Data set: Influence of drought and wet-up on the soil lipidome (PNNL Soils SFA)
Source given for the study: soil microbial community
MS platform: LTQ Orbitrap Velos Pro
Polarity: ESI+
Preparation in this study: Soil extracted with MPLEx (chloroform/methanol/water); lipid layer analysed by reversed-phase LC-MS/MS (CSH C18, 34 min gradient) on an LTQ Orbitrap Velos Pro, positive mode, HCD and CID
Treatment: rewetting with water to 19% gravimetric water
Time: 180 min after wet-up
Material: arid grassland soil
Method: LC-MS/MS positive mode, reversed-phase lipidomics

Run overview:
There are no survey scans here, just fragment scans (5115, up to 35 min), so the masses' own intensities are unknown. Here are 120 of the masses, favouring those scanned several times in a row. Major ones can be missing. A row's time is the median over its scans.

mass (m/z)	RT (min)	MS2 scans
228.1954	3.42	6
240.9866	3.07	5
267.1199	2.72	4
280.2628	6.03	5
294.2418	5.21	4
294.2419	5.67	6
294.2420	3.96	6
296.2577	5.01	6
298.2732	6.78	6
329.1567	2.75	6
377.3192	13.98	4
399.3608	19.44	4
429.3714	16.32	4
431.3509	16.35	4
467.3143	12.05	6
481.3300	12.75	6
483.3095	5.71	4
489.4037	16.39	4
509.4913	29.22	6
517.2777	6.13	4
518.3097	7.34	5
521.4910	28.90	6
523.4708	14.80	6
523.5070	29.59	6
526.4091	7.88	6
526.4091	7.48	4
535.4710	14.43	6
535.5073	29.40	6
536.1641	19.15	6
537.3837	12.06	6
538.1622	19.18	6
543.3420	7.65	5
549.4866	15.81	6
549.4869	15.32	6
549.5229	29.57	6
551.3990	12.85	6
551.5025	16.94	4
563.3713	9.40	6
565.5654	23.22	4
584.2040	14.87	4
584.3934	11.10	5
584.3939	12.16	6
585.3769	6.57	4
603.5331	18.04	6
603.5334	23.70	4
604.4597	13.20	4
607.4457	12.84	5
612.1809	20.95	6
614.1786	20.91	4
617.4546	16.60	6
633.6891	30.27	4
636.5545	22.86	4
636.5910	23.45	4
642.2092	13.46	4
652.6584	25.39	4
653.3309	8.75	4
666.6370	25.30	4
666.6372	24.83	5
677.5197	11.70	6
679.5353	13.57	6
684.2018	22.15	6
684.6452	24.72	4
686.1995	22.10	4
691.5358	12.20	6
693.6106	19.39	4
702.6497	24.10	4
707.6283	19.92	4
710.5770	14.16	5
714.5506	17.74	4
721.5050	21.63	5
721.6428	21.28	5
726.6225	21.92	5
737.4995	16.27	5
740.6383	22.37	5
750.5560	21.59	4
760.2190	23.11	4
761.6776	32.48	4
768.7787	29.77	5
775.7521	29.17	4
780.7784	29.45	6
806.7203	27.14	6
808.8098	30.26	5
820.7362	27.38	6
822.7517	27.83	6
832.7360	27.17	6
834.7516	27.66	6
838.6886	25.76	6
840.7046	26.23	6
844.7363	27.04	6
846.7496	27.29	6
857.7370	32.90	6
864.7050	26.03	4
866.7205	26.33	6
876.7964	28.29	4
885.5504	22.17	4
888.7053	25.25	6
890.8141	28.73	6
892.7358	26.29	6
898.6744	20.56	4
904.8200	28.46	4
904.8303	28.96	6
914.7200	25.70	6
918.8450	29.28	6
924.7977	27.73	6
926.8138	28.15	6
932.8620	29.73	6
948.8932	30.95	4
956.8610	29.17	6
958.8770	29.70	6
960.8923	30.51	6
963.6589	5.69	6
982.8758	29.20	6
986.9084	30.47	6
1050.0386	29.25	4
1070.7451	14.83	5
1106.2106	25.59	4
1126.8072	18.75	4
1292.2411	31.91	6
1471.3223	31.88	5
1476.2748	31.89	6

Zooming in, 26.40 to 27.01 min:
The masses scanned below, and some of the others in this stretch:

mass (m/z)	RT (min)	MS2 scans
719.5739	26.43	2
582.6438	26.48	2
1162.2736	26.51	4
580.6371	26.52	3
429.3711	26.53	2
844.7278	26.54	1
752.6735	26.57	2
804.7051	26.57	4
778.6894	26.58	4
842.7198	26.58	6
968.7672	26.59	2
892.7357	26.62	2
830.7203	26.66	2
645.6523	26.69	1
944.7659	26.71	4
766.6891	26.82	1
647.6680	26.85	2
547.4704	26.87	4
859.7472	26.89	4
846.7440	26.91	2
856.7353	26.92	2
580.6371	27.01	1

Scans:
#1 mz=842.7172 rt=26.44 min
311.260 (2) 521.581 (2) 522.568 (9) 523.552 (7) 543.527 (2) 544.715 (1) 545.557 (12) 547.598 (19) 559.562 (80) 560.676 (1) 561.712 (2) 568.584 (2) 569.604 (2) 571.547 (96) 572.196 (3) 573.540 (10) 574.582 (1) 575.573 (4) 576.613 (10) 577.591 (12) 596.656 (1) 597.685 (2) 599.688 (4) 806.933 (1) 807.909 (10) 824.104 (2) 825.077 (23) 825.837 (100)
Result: Tentative composition C53H96NO6+. A better scan would help confirm this.

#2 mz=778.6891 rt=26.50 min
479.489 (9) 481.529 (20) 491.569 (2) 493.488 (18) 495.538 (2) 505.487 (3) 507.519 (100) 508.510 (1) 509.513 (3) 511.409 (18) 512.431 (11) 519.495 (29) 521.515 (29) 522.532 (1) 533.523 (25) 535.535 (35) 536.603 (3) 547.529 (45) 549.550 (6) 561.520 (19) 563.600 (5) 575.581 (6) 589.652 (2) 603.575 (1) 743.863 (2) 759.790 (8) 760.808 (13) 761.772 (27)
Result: Tentative composition C48H92NO6+.

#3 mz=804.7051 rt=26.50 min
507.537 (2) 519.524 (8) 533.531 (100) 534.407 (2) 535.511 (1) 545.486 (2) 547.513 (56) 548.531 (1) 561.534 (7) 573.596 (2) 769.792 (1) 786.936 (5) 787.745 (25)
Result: The ion is C50H94NO6+. A better scan would help confirm this.

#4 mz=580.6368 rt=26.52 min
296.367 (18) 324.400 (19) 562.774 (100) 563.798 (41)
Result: Reads as inorganic or metal-containing ion. A better scan would help confirm this.

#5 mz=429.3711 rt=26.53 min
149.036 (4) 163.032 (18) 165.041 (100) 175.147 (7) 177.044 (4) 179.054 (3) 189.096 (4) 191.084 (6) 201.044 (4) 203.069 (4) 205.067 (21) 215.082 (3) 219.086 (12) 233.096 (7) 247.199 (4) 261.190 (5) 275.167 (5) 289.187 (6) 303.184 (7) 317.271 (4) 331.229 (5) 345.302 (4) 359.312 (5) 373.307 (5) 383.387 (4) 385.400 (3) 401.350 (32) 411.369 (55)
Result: Tentative composition C29H49O2+. A better scan would help confirm this. Some main peaks are unassigned, so the spectrum may be mixed.

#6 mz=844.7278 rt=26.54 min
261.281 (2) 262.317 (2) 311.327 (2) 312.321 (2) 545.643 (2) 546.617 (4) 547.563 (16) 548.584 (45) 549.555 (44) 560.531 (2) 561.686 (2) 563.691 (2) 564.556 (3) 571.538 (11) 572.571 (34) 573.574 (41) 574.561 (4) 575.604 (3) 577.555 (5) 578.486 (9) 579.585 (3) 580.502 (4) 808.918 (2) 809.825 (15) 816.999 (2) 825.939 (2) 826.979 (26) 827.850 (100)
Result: Tentative composition C53H96NO6+. What was isolated is the M+2 isotope of that ion.

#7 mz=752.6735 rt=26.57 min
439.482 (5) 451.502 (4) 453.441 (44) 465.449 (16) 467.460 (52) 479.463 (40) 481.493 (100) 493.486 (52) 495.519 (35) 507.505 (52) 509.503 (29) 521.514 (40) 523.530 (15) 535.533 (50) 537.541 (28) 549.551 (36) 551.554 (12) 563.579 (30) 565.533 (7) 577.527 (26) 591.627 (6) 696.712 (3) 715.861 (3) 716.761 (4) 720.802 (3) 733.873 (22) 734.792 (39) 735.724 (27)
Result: The ion is C46H90NO6+. A better scan would help confirm this.

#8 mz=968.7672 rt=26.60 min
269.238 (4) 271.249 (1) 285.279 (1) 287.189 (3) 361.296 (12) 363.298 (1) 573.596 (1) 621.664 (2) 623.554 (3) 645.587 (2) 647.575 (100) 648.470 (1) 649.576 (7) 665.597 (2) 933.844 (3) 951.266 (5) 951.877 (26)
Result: The ion is C63H102NO6+.
Peaks: m/z 361.296 C23H39NO2+• | m/z 647.575 C45H75O2+ | m/z 649.576 C41H77O5+

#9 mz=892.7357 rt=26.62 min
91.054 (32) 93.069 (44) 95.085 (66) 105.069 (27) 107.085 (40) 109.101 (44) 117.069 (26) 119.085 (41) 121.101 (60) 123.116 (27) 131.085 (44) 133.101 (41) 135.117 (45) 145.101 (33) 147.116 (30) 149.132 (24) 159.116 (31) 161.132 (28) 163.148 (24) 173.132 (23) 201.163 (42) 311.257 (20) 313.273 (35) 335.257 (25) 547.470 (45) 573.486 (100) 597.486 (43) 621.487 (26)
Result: triacylglycerol; TG 54:8; C57H94O6; [M+NH4]+.
Peaks: m/z 91.054 C7H7+ | m/z 93.069 C7H9+ | m/z 95.085 C7H11+ | m/z 105.069 C8H9+ | m/z 107.085 C8H11+ | m/z 109.101 C8H13+ | m/z 117.069 C9H9+ | m/z 119.085 C9H11+ | m/z 121.101 C9H13+ | m/z 123.116 C9H15+ | m/z 131.085 C10H11+ | m/z 133.101 C10H13+ | m/z 135.117 C10H15+ | m/z 145.101 C11H13+ | m/z 147.116 C11H15+ | m/z 149.132 C11H17+ | m/z 159.116 C12H15+ | m/z 161.132 C12H17+ | m/z 163.148 C12H19+ | m/z 173.132 C13H17+ | m/z 201.163 C15H21+ | m/z 311.257 C19H35O3+ | m/z 313.273 C19H37O3+ | m/z 335.257 C21H35O3+ | m/z 547.470 C35H63O4+ | m/z 573.486 C37H65O4+ | m/z 597.486 C39H65O4+ | m/z 621.487 C41H65O4+

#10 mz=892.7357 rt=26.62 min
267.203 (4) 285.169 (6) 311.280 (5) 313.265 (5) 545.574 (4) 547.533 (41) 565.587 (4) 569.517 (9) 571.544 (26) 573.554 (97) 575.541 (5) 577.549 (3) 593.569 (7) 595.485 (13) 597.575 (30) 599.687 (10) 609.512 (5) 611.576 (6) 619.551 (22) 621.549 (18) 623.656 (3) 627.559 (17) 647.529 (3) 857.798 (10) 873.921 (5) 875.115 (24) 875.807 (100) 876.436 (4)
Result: Tentative composition C57H98NO6+.

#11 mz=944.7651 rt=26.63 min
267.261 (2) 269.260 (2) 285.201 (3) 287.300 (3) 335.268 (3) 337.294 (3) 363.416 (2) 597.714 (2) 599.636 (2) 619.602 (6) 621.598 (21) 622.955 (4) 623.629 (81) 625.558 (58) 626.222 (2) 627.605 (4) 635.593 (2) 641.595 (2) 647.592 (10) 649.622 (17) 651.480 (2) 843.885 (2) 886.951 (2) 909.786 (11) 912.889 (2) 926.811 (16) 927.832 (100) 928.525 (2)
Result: Tentative composition C61H102NO6+.

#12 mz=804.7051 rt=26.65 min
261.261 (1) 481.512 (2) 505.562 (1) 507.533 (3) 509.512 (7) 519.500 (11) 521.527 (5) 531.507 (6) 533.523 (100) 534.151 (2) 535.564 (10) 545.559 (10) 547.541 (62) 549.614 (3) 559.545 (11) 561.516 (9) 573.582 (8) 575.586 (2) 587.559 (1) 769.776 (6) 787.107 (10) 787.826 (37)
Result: Tentative composition C50H94NO6+. A better scan would help confirm this. Some main peaks are unassigned, so the spectrum may be mixed.

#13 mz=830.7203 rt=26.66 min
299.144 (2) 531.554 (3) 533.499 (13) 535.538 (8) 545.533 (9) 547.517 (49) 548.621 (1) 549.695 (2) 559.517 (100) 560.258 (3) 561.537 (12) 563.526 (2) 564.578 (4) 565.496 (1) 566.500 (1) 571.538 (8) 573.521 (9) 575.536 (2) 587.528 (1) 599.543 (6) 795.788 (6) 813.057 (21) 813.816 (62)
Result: Tentative composition C52H96NO6+.

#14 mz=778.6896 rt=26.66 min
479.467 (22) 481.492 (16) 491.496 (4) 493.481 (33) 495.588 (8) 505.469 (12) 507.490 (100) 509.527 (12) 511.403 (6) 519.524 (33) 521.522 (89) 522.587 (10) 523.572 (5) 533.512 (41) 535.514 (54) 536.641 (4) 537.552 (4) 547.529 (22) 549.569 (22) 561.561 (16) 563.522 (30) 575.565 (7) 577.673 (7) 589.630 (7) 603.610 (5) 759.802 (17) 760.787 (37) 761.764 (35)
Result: Tentative composition C48H92NO6+. A better scan would help confirm this.

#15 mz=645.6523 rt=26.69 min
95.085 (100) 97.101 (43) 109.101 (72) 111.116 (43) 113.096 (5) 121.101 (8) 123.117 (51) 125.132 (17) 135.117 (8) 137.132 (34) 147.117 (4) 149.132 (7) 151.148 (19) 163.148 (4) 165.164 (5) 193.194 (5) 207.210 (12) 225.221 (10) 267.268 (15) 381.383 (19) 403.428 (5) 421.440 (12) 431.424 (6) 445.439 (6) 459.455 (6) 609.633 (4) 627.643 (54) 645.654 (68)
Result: The ion is C44H85O2+.
Peaks: m/z 95.085 C7H11+ | m/z 97.101 C7H13+ | m/z 109.101 C8H13+ | m/z 111.116 C8H15+ | m/z 113.096 C7H13O+ | m/z 121.101 C9H13+ | m/z 123.117 C9H15+ | m/z 125.132 C9H17+ | m/z 135.117 C10H15+ | m/z 137.132 C10H17+ | m/z 147.117 C11H15+ | m/z 149.132 C11H17+ | m/z 151.148 C11H19+ | m/z 163.148 C12H19+ | m/z 165.164 C12H21+ | m/z 193.194 C14H25+ | m/z 207.210 C15H27+ | m/z 225.221 C15H29O+ | m/z 267.268 C18H35O+ | m/z 403.428 C29H55+ | m/z 421.440 C29H57O+ | m/z 431.424 C30H55O+ | m/z 445.439 C31H57O+ | m/z 459.455 C32H59O+ | m/z 609.633 C44H81+ | m/z 627.643 C44H83O+ | m/z 645.654 C44H85O2+ precursor

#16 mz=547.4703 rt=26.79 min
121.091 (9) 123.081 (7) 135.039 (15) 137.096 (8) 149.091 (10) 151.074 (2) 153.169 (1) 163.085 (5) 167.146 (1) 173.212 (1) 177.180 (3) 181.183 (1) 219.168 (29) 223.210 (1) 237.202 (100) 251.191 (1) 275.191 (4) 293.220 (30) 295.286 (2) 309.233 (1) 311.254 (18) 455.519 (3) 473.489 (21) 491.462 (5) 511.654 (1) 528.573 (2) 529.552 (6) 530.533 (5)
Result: The ion is C35H63O4+. A better scan would help confirm this. Some main peaks are unassigned, so the spectrum may be mixed.

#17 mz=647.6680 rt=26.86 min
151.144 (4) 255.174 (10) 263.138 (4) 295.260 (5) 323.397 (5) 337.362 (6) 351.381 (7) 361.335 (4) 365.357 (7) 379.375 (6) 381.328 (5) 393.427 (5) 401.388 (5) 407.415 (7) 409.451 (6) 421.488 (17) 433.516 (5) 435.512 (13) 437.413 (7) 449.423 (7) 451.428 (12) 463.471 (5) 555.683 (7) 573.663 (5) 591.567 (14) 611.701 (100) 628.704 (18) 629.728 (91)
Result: Tentative composition C44H87O2+. A better scan would help confirm this. Some main peaks are unassigned, so the spectrum may be mixed.

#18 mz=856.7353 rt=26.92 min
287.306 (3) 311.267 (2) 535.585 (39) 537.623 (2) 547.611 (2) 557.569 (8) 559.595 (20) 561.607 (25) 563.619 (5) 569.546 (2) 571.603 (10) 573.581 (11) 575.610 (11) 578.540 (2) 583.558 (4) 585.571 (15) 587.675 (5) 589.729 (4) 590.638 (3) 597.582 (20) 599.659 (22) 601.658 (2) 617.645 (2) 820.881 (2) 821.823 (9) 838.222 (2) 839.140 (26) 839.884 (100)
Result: Tentative composition C54H98NO6+.

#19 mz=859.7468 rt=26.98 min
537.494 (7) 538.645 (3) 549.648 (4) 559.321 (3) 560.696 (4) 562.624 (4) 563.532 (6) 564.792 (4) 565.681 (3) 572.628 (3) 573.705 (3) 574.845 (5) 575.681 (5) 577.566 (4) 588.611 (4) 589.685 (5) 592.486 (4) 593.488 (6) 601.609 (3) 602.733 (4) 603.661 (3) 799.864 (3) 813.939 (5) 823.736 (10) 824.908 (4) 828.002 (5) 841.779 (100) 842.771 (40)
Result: Tentative composition C53H99N2O6+. Another ion of the same compound would help confirm this.

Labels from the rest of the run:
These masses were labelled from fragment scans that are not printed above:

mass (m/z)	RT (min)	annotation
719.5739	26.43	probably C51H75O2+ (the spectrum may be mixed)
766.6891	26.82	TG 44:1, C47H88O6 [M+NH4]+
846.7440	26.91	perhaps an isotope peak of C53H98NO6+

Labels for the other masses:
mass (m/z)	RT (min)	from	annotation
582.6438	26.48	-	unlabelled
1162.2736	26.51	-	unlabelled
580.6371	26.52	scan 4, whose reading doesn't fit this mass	unlabelled
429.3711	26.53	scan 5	tentatively C29H49O2+ (the spectrum may be mixed)
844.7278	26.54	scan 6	perhaps an isotope peak of C53H96NO6+
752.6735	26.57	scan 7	probably C46H90NO6+
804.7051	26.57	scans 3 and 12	probably C50H94NO6+
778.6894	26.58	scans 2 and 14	tentatively C48H92NO6+
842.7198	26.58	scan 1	tentatively C53H96NO6+
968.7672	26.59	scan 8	C63H102NO6+
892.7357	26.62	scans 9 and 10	TG 54:8, C57H94O6 [M+NH4]+
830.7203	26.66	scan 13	tentatively C52H96NO6+
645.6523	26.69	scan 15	C44H85O2+
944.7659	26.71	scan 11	tentatively C61H102NO6+
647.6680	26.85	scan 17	tentatively C44H87O2+ (the spectrum may be mixed)
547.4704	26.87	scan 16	probably C35H63O4+ (the spectrum may be mixed)
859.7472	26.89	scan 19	tentatively C53H99N2O6+
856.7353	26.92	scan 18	tentatively C54H98NO6+
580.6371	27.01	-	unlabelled